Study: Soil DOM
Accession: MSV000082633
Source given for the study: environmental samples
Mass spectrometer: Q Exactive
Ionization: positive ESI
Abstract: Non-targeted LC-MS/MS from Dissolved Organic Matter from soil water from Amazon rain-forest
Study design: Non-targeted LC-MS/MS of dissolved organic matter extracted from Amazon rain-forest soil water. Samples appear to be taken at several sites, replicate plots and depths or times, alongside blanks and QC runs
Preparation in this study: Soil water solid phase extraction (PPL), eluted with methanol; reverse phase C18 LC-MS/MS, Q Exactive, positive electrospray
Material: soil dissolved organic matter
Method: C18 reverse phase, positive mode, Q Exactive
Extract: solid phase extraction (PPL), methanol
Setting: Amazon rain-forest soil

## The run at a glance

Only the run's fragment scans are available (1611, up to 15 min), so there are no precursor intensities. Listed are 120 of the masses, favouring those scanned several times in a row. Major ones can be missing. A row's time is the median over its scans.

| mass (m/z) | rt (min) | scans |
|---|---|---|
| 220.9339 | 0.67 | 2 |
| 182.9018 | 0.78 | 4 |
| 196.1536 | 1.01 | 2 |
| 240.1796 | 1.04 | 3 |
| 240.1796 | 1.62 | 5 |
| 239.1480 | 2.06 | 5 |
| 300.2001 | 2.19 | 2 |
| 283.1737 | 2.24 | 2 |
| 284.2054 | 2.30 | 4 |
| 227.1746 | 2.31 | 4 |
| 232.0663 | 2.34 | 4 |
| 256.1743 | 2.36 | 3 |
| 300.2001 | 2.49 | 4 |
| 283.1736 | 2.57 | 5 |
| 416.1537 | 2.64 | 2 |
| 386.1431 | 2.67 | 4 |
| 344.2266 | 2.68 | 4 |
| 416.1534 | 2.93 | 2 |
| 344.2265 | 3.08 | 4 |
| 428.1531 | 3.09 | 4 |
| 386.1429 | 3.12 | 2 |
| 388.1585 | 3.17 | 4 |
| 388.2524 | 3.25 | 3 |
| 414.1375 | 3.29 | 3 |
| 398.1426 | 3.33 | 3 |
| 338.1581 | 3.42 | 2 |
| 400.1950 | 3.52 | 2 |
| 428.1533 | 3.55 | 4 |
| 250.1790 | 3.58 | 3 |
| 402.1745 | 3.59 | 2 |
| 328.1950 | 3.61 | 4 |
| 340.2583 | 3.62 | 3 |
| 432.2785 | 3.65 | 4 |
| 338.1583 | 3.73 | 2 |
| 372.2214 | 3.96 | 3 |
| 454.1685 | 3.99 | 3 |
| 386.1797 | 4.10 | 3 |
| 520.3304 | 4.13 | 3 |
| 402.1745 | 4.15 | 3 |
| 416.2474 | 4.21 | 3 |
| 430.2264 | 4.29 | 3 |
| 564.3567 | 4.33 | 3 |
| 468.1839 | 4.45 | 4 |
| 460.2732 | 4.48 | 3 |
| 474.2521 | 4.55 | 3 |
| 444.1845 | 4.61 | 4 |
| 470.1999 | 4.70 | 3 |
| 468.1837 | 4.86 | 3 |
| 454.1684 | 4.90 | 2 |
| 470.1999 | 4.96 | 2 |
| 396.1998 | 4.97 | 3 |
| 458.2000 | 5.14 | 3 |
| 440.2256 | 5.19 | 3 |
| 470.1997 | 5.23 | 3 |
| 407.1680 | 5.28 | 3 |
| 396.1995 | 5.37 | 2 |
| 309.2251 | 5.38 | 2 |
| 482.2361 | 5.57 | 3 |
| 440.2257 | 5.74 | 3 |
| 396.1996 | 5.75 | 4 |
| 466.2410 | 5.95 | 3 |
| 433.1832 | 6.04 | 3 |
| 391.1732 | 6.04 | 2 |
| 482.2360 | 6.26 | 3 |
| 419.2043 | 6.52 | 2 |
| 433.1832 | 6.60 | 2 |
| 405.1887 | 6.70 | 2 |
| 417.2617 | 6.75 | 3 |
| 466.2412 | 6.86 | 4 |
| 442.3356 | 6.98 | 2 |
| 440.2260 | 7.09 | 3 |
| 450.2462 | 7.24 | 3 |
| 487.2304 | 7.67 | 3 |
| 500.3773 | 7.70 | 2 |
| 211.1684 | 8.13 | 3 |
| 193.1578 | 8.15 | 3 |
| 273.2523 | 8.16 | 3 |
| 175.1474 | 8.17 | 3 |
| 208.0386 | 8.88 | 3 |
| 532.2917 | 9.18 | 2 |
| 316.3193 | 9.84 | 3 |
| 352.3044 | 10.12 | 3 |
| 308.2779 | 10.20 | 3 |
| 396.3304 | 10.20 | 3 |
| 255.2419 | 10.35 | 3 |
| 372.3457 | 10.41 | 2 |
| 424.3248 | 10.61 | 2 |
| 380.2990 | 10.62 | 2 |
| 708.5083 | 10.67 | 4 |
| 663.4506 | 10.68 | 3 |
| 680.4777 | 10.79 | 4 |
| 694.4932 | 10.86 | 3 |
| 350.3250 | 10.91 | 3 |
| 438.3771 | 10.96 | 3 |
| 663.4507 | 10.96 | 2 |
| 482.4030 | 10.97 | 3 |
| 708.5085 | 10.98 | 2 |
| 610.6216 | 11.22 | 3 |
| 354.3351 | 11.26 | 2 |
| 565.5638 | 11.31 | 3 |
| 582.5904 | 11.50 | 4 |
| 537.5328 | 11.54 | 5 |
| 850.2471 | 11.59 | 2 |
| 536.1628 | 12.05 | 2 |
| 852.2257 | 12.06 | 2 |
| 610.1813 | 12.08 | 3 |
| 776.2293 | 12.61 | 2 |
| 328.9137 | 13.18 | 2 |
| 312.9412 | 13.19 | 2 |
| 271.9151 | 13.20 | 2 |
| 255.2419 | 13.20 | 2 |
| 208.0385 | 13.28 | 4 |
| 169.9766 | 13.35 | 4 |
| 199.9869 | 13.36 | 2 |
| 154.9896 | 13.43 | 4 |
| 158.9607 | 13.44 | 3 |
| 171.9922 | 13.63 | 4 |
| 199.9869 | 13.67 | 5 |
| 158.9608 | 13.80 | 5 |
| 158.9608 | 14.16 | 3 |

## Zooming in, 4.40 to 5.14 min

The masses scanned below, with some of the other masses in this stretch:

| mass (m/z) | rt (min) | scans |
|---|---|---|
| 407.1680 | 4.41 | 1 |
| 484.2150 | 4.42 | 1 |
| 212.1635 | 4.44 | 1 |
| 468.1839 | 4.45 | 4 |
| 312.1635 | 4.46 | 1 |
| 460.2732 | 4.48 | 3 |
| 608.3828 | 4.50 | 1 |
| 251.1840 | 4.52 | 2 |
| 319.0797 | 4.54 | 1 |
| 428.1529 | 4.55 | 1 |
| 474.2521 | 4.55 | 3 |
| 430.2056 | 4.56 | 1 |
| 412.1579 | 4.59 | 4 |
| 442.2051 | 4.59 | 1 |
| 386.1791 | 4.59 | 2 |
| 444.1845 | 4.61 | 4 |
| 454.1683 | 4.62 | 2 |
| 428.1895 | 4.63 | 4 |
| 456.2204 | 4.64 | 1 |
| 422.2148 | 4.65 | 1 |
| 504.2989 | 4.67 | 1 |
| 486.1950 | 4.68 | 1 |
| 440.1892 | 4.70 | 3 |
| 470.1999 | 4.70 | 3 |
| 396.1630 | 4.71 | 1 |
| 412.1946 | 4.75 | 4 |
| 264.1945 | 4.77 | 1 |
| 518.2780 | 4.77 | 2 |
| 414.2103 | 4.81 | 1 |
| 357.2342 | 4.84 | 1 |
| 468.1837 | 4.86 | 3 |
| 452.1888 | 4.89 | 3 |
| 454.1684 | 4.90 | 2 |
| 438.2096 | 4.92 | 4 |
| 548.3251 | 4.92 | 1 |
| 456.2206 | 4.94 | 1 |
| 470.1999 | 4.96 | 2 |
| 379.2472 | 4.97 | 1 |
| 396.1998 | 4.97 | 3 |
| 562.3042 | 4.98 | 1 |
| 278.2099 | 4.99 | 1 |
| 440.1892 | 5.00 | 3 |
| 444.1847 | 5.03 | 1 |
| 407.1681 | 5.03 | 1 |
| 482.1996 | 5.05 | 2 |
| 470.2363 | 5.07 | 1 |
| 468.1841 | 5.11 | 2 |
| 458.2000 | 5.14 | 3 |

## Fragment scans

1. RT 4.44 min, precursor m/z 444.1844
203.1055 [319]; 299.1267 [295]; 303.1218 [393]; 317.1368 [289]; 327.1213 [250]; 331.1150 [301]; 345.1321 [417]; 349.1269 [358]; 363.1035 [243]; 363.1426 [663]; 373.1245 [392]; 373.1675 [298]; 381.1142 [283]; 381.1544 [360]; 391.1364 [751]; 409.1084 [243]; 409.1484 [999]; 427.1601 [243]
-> Likely metal adduct ion.

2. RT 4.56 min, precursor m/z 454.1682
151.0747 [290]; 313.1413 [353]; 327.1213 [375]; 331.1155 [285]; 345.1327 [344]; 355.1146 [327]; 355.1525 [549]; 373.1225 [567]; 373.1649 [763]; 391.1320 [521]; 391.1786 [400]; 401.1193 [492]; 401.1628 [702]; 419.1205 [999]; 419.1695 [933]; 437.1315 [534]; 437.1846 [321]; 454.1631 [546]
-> No confident match or formula.

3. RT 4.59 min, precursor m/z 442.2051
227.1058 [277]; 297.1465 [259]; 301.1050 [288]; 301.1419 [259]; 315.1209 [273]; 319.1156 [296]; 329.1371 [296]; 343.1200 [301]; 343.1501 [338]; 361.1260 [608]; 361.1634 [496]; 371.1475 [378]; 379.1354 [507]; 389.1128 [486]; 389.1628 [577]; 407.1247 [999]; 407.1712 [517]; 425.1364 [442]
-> The ion is C21H32NO9+. A better scan would help confirm this.

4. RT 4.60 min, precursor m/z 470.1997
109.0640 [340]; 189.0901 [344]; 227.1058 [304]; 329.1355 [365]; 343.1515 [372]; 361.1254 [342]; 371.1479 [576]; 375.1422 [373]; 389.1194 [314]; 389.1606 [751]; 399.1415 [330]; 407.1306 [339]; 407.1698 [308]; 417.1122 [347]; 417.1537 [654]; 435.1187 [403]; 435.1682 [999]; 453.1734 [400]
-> Likely formula C22H28O10 ([M+NH4]+, ion C22H32NO10+).
Peak formulas, by exact mass:
- 109.0640 C7H9O+
- 189.0901 C12H13O2+
- 227.1058 C15H15O2+
- 343.1515 C20H23O5+
- 361.1254 C19H21O7+
- 371.1479 C21H23O6+
- 375.1422 C20H23O7+
- 399.1415 C22H23O7+
- 407.1306 C20H23O9+
- 407.1698 C21H27O8+ (loss of CH5NO2)
- 417.1537 C22H25O8+ (loss of 2 H2O + NH3)
- 453.1734 C22H29O10+ (loss of NH3)

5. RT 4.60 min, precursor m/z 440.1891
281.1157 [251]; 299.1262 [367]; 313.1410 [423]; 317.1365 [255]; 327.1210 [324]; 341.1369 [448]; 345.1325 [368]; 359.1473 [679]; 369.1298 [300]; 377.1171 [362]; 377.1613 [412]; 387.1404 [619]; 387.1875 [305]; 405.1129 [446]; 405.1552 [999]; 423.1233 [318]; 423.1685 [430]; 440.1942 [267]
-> The ion is C21H30NO9+.
Peak formulas, by exact mass:
- 281.1157 C18H17O3+
- 299.1262 C18H19O4+
- 313.1410 C19H21O4+
- 317.1365 C18H21O5+ (loss of C3H9NO4)
- 327.1210 C19H19O5+
- 341.1369 C20H21O5+
- 345.1325 C19H21O6+
- 359.1473 C20H23O6+
- 387.1875 C18H29NO8+•
- 440.1942 precursor

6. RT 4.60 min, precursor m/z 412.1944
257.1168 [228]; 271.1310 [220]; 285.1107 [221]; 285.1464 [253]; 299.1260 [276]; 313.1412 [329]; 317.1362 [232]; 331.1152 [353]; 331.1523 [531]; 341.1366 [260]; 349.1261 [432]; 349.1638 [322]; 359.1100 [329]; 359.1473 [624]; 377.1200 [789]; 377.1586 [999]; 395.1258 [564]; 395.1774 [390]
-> Likely formula C20H26O8 ([M+NH4]+, ion C20H30NO8+).
Peak formulas, by exact mass:
- 271.1310 C17H19O3+
- 285.1107 C17H17O4+
- 285.1464 C18H21O3+
- 299.1260 C18H19O4+
- 313.1412 C19H21O4+
- 317.1362 C18H21O5+
- 331.1152 C18H19O6+
- 331.1523 C19H23O5+
- 341.1366 C20H21O5+
- 349.1261 C18H21O7+
- 349.1638 C19H25O6+ (loss of CH5NO2)
- 359.1473 C20H23O6+ (loss of 2 H2O + NH3)
- 377.1586 C20H25O7+ (loss of H2O + NH3)

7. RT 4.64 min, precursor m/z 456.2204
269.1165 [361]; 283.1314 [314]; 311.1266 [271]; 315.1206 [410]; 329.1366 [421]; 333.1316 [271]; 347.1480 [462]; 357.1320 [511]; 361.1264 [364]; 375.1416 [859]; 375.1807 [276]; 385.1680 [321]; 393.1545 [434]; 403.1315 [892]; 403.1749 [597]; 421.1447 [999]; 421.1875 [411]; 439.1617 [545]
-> Likely formula C22H30O9 ([M+NH4]+, ion C22H34NO9+).

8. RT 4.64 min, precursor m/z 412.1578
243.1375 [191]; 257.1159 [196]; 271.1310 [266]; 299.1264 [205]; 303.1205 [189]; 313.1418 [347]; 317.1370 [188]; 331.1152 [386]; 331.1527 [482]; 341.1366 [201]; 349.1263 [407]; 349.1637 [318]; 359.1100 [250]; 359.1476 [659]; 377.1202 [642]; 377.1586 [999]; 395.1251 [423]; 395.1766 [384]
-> Likely formula C19H22O9 ([M+NH4]+, ion C19H26NO9+).
Peak formulas, by exact mass:
- 243.1375 C16H19O2+ (loss of C3H7NO7)
- 257.1159 C16H17O3+ (loss of C3H9NO6)
- 271.1310 C17H19O3+ (loss of C2H7NO6)
- 299.1264 C18H19O4+
- 303.1205 C17H19O5+ (loss of C2H7NO4)
- 317.1370 C18H21O5+ (loss of CH5NO4)
- 331.1152 C18H19O6+
- 349.1263 C18H21O7+ (loss of CH5NO2)
- 359.1100 C19H19O7+ (loss of 2 H2O + NH3)
- 377.1202 C19H21O8+ (loss of H2O + NH3)

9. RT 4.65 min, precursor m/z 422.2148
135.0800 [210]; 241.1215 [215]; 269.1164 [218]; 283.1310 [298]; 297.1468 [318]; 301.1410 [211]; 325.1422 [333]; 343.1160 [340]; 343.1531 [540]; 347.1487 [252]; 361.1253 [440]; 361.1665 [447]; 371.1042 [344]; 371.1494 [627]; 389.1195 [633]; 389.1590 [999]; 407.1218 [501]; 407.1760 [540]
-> By mass alone: 135.0800 C9H11O+.

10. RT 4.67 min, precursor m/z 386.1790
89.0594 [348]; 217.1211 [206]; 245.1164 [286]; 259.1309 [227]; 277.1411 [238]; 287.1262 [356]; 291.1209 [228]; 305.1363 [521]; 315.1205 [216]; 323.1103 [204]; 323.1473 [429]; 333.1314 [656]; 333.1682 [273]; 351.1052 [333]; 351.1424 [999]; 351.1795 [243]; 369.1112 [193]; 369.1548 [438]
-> Likely formula C18H24O8 ([M+NH4]+, ion C18H28NO8+).
Peak formulas, by exact mass:
- 89.0594 C4H9O2+
- 217.1211 C14H17O2+ (loss of C4H11NO6)
- 245.1164 C15H17O3+
- 259.1309 C16H19O3+
- 287.1262 C17H19O4+
- 291.1209 C16H19O5+
- 305.1363 C17H21O5+
- 315.1205 C18H19O5+
- 323.1103 C16H19O7+
- 323.1473 C17H23O6+ (loss of CH5NO2)
- 333.1314 C18H21O6+ (loss of 2 H2O + NH3)
- 351.1424 C18H23O7+ (loss of H2O + NH3)

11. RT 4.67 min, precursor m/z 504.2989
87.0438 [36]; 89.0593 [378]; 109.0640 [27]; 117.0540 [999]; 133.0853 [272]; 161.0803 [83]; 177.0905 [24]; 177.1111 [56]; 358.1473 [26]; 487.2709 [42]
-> Likely COC(=O)COCCOCCOCCOCCOCCOCCOCCOCCOCCO (C21H42O12, [M+NH4]+). Likely class: Carboxylic acids and derivatives.
Chance of each structure for C21H42O12 [M+NH4]+:
- COC(=O)COCCOCCOCCOCCOCCOCCOCCOCCOCCO, p=77%
- not listed, p=23%
Peak formulas, by exact mass:
- 89.0593 C4H9O2+
- 117.0540 C5H9O3+
- 133.0853 C6H13O3+
- 161.0803 C7H13O4+
- 177.1111 C8H17O4+

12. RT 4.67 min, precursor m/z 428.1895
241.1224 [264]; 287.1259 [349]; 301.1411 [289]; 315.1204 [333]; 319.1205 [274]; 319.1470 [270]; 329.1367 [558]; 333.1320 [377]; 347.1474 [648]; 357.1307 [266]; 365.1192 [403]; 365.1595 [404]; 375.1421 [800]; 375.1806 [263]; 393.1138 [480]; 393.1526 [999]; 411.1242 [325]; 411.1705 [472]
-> Likely formula C20H26O9 ([M+NH4]+, ion C20H30NO9+).
Peak formulas, by exact mass:
- 287.1259 C17H19O4+
- 301.1411 C18H21O4+
- 315.1204 C18H19O5+
- 329.1367 C19H21O5+
- 333.1320 C18H21O6+
- 347.1474 C19H23O6+
- 357.1307 C20H21O6+
- 375.1421 C20H23O7+ (loss of 2 H2O + NH3)
- 393.1526 C20H25O8+ (loss of H2O + NH3)

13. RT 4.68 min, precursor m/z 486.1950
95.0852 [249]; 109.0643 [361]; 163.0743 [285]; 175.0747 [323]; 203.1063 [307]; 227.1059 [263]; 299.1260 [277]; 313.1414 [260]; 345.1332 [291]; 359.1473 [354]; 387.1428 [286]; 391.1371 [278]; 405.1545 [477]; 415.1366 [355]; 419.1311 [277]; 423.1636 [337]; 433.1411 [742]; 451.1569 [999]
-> Best ion formula, uncertain: C22H32NO11+.
Peak formulas, by exact mass:
- 95.0852 C7H11+
- 109.0643 C7H9O+
- 163.0743 C10H11O2+
- 175.0747 C11H11O2+
- 203.1063 C13H15O2+
- 227.1059 C15H15O2+
- 313.1414 C19H21O4+
- 359.1473 C20H23O6+
- 387.1428 C21H23O7+
- 391.1371 C20H23O8+
- 415.1366 C22H23O8+
- 419.1311 C21H23O9+
- 423.1636 C21H27O9+ (loss of CH5NO2)
- 451.1569 C22H27O10+ (loss of H2O + NH3)

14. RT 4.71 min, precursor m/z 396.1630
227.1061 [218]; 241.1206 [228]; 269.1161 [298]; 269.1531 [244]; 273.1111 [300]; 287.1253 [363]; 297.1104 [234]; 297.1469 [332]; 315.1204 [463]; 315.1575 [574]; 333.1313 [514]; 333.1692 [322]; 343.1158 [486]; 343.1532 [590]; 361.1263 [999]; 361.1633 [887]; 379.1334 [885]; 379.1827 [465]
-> Likely formula C19H22O8 ([M+NH4]+, ion C19H26NO8+).
Peak formulas, by exact mass:
- 227.1061 C15H15O2+ (loss of C4H11NO6)
- 241.1206 C16H17O2+ (loss of C3H9NO6)
- 269.1161 C17H17O3+
- 269.1531 C18H21O2+ (loss of CH5NO6)
- 273.1111 C16H17O4+ (loss of C3H9NO4)
- 297.1104 C18H17O4+
- 315.1204 C18H19O5+
- 333.1313 C18H21O6+ (loss of CH5NO2)
- 343.1158 C19H19O6+ (loss of 2 H2O + NH3)
- 361.1263 C19H21O7+ (loss of H2O + NH3)

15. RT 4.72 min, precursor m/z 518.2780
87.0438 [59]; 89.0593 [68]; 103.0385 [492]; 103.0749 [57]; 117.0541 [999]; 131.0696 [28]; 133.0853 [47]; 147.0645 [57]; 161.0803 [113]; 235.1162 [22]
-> Tentatively COC(=O)COCCOCCOCCOCCOCCOCCOCCOCCOCC(=O)O (C21H40O13, [M+NH4]+). Likely class: Carboxylic acids and derivatives.
Chance of each structure for C21H40O13 [M+NH4]+:
- COC(=O)COCCOCCOCCOCCOCCOCCOCCOCCOCC(=O)O, p=67%
- not listed, p=33%
Peak formulas, by exact mass:
- 87.0438 C4H7O2+
- 89.0593 C4H9O2+
- 103.0385 C4H7O3+
- 103.0749 C5H11O2+
- 117.0541 C5H9O3+
- 133.0853 C6H13O3+
- 147.0645 C6H11O4+
- 161.0803 C7H13O4+

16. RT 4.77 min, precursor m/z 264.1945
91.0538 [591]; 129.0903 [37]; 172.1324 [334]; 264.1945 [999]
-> Likely formula C16H26NO2 ([M]+, ion C16H26NO2+).
Chance of each structure:
- COC(=O)CCCCC[N+](C)(C)Cc1ccccc1 as [M]+ (in silico), p=21%
- methyl 6-[benzyl(ethyl)amino]hexanoate, CCN(CCCCCC(=O)OC)Cc1ccccc1 as [M+H]+, p=9%
- not listed, p=70%
Peak formulas, by exact mass:
- 91.0538 C7H7+ (loss of C9H19NO2)
- 129.0903 C7H13O2+ (loss of C9H13N)
- 172.1324 C9H18NO2+ (loss of C7H8)
- 264.1945 precursor

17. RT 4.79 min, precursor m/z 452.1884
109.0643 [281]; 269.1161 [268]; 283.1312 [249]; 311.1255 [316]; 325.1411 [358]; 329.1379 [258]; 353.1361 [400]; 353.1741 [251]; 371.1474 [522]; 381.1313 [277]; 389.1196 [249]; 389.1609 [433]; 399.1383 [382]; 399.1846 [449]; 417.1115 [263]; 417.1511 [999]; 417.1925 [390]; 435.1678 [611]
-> Likely formula C22H26O9 ([M+NH4]+, ion C22H30NO9+).
Peak formulas, by exact mass:
- 109.0643 C7H9O+
- 269.1161 C17H17O3+ (loss of C5H13NO6)
- 283.1312 C18H19O3+ (loss of C4H11NO6)
- 311.1255 C19H19O4+
- 325.1411 C20H21O4+
- 329.1379 C19H21O5+ (loss of C3H9NO4)
- 353.1361 C21H21O5+
- 371.1474 C21H23O6+
- 381.1313 C22H21O6+
- 417.1511 C22H25O8+ (loss of H2O + NH3)

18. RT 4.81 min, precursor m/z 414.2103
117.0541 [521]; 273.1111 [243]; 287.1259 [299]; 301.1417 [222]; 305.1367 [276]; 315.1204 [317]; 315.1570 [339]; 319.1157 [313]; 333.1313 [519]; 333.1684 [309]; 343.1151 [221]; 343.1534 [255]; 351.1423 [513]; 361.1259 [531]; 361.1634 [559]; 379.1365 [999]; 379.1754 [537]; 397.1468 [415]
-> Likely formula C20H28O8 ([M+NH4]+, ion C20H32NO8+).
Peak formulas, by exact mass:
- 117.0541 C5H9O3+
- 287.1259 C17H19O4+
- 301.1417 C18H21O4+
- 305.1367 C17H21O5+
- 315.1204 C18H19O5+
- 315.1570 C19H23O4+
- 319.1157 C17H19O6+
- 333.1313 C18H21O6+
- 333.1684 C19H25O5+
- 343.1534 C20H23O5+
- 351.1423 C18H23O7+
- 361.1634 C20H25O6+ (loss of 2 H2O + NH3)

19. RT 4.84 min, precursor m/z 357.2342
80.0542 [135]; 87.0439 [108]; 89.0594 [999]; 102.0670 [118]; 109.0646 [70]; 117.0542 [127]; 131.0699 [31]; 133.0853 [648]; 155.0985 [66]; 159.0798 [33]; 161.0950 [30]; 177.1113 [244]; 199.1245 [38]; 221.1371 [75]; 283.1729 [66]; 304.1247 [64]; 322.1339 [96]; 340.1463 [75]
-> By mass alone: 133.0853 C6H13O3+, 117.0542 C5H9O3+, 109.0646 C7H9O+, 89.0594 C4H9O2+, 87.0439 C4H7O2+.

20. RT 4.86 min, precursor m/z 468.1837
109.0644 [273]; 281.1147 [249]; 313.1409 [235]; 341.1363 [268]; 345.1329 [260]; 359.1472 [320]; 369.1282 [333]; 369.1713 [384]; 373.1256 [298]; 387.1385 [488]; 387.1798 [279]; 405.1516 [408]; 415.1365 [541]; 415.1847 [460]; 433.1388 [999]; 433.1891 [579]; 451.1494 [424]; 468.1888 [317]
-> Likely metal adduct ion.

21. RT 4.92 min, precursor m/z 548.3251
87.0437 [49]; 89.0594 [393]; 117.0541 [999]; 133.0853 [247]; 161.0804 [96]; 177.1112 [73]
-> Likely COC(=O)COCCOCCOCCOCCOCCOCCOCCOCCOCCOCCO (C23H46O13, [M+NH4]+). Likely class: Carboxylic acids and derivatives.
Chance of each structure for C23H46O13 [M+NH4]+:
- COC(=O)COCCOCCOCCOCCOCCOCCOCCOCCOCCOCCO, p=73%
- O=C(O)CCOCCOCCOCCOCCOCCOCCOCCOCCOCCOCCO, p=4%
- not listed, p=23%
Peak formulas, by exact mass:
- 87.0437 C4H7O2+
- 89.0594 C4H9O2+
- 117.0541 C5H9O3+
- 133.0853 C6H13O3+
- 161.0804 C7H13O4+
- 177.1112 C8H17O4+

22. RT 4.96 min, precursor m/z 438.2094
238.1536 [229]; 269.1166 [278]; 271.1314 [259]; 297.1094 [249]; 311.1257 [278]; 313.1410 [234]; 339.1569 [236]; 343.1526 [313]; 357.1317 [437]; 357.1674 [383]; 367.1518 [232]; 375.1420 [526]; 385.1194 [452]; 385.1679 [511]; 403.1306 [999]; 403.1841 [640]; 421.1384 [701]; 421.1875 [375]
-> Likely formula C22H28O8 ([M+NH4]+, ion C22H32NO8+).
Peak formulas, by exact mass:
- 271.1314 C17H19O3+ (loss of C5H13NO5)
- 311.1257 C19H19O4+
- 313.1410 C19H21O4+
- 339.1569 C21H23O4+
- 343.1526 C20H23O5+
- 357.1317 C20H21O6+
- 357.1674 C21H25O5+
- 367.1518 C22H23O5+
- 375.1420 C20H23O7+

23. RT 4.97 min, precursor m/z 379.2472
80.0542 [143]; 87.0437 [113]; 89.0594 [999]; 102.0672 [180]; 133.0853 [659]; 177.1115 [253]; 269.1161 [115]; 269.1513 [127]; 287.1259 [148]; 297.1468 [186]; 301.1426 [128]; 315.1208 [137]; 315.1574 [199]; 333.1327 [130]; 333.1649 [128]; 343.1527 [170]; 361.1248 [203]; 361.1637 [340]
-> Best ion formula, uncertain: C22H35O5+.

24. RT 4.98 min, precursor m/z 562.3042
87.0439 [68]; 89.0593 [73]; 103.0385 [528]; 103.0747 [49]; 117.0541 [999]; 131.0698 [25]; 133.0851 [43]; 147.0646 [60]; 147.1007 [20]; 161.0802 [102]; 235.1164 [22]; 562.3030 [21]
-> Tentatively COC(=O)COCCOCCOCCOCCOCCOCCOCCOCCOCCOCC(=O)O (C23H44O14, [M+NH4]+). Likely class: Carboxylic acids and derivatives.
Chance of each structure for C23H44O14 [M+NH4]+:
- COC(=O)COCCOCCOCCOCCOCCOCCOCCOCCOCCOCC(=O)O, p=63%
- not listed, p=37%
Peak formulas, by exact mass:
- 87.0439 C4H7O2+
- 89.0593 C4H9O2+
- 103.0385 C4H7O3+
- 103.0747 C5H11O2+
- 117.0541 C5H9O3+
- 133.0851 C6H13O3+
- 147.0646 C6H11O4+
- 161.0802 C7H13O4+
- 562.3030 precursor

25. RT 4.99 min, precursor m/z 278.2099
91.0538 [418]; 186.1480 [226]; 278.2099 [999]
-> Likely formula C17H28NO2 ([M]+, ion C17H28NO2+).
Chance of each structure:
- C[N+](C)(CCCCCCCC(=O)O)Cc1ccccc1 as [M]+ (in silico), p=18%
- 10-(benzylamino)decanoic acid, O=C(O)CCCCCCCCCNCc1ccccc1 as [M+H]+, p=4%
- not listed, p=78%
Peak formulas, by exact mass:
- 91.0538 C7H7+ (loss of C10H21NO2)
- 186.1480 C10H20NO2+ (loss of C7H8)
- 278.2099 precursor

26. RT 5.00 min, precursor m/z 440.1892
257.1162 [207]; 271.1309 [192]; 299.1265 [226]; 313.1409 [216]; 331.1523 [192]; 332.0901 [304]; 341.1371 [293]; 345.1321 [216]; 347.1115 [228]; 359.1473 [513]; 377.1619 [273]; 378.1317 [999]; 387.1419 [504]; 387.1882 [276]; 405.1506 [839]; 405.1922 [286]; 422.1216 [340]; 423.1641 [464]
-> The ion is C21H30NO9+.
Peak formulas, by exact mass:
- 257.1162 C16H17O3+ (loss of C5H13NO6)
- 271.1309 C17H19O3+ (loss of C4H11NO6)
- 299.1265 C18H19O4+
- 331.1523 C19H23O5+ (loss of C2H7NO4)
- 341.1371 C20H21O5+
- 345.1321 C19H21O6+
- 347.1115 C18H19O7+
- 359.1473 C20H23O6+
- 387.1419 C21H23O7+ (loss of 2 H2O + NH3)
- 387.1882 C18H29NO8+•
- 423.1641 C21H27O9+ (loss of NH3)

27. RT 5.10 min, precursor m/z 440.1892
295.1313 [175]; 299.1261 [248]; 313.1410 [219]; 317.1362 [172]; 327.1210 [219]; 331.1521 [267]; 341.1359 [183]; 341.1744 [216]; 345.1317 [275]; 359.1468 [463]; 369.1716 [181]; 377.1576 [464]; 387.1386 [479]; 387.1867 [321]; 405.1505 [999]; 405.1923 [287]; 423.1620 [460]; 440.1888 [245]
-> The ion is C21H30NO9+.
Peak formulas, by exact mass:
- 295.1313 C19H19O3+
- 299.1261 C18H19O4+
- 313.1410 C19H21O4+
- 317.1362 C18H21O5+ (loss of C3H9NO4)
- 327.1210 C19H19O5+
- 331.1521 C19H23O5+ (loss of C2H7NO4)
- 341.1359 C20H21O5+
- 345.1317 C19H21O6+
- 359.1468 C20H23O6+
- 377.1576 C20H25O7+ (loss of CH5NO2)
- 387.1867 C18H29NO8+•
- 423.1620 C21H27O9+ (loss of NH3)
- 440.1888 precursor

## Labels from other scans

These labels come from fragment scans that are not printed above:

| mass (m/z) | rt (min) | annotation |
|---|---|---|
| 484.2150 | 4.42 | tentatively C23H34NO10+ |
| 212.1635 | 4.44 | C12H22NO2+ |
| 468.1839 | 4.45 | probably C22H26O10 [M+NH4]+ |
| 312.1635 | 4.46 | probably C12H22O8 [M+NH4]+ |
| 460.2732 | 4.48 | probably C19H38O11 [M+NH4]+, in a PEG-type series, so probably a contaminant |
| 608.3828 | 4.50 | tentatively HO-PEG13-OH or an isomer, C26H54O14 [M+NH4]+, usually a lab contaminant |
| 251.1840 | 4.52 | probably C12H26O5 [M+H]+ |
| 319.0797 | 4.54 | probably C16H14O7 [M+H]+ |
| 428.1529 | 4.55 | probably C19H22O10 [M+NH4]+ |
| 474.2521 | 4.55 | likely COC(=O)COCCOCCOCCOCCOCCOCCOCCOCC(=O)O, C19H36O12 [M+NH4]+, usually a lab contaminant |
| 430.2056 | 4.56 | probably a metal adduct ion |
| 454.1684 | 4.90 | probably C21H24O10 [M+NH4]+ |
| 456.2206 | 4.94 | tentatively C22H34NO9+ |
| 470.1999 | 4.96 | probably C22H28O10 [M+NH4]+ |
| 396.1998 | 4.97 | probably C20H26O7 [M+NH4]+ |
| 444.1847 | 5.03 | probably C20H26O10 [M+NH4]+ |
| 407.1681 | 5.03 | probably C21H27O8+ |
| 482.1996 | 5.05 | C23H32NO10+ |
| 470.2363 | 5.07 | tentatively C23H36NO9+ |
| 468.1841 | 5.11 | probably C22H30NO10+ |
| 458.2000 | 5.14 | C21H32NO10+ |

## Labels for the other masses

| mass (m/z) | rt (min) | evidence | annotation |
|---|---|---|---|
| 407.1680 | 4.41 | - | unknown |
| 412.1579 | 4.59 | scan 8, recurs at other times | probably C19H22O9 [M+NH4]+ (perhaps background, or a peak's tail) |
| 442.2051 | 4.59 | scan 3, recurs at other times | probably C21H32NO9+ (perhaps background, or a peak's tail) |
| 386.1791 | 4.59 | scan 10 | probably C18H24O8 [M+NH4]+ |
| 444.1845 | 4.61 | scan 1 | probably a metal adduct ion |
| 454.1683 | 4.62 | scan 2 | unknown |
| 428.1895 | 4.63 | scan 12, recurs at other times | probably C20H26O9 [M+NH4]+ (perhaps background, or a peak's tail) |
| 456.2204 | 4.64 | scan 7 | probably C22H30O9 [M+NH4]+ |
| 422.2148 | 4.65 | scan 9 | unknown |
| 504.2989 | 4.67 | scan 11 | likely COC(=O)COCCOCCOCCOCCOCCOCCOCCOCCOCCO, C21H42O12 [M+NH4]+, usually a lab contaminant |
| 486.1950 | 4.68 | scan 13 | tentatively C22H32NO11+ |
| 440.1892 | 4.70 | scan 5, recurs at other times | C21H30NO9+ (perhaps background, or a peak's tail) |
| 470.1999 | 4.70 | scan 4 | probably C22H28O10 [M+NH4]+ |
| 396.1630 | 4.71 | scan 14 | probably C19H22O8 [M+NH4]+ |
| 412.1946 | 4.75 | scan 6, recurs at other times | probably C20H26O8 [M+NH4]+ (perhaps background, or a peak's tail) |
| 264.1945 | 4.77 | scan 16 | probably C16H26NO2 [M]+ |
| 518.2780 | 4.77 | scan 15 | tentatively COC(=O)COCCOCCOCCOCCOCCOCCOCCOCCOCC(=O)O, C21H40O13 [M+NH4]+, usually a lab contaminant |
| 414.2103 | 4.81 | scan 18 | probably C20H28O8 [M+NH4]+ |
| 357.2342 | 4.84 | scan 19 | unknown |
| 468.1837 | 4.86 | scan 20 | probably a metal adduct ion |
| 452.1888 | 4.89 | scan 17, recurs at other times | probably C22H26O9 [M+NH4]+ (perhaps background, or a peak's tail) |
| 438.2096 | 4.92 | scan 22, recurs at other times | probably C22H28O8 [M+NH4]+ (perhaps background, or a peak's tail) |
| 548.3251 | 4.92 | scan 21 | likely COC(=O)COCCOCCOCCOCCOCCOCCOCCOCCOCCOCCO, C23H46O13 [M+NH4]+, usually a lab contaminant |
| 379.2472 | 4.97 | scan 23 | tentatively C22H35O5+ |
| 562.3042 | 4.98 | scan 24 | tentatively COC(=O)COCCOCCOCCOCCOCCOCCOCCOCCOCCOCC(=O)O, C23H44O14 [M+NH4]+, usually a lab contaminant |
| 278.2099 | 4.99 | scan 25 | probably C17H28NO2 [M]+ |
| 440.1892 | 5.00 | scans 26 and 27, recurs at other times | C21H30NO9+ (perhaps background, or a peak's tail) |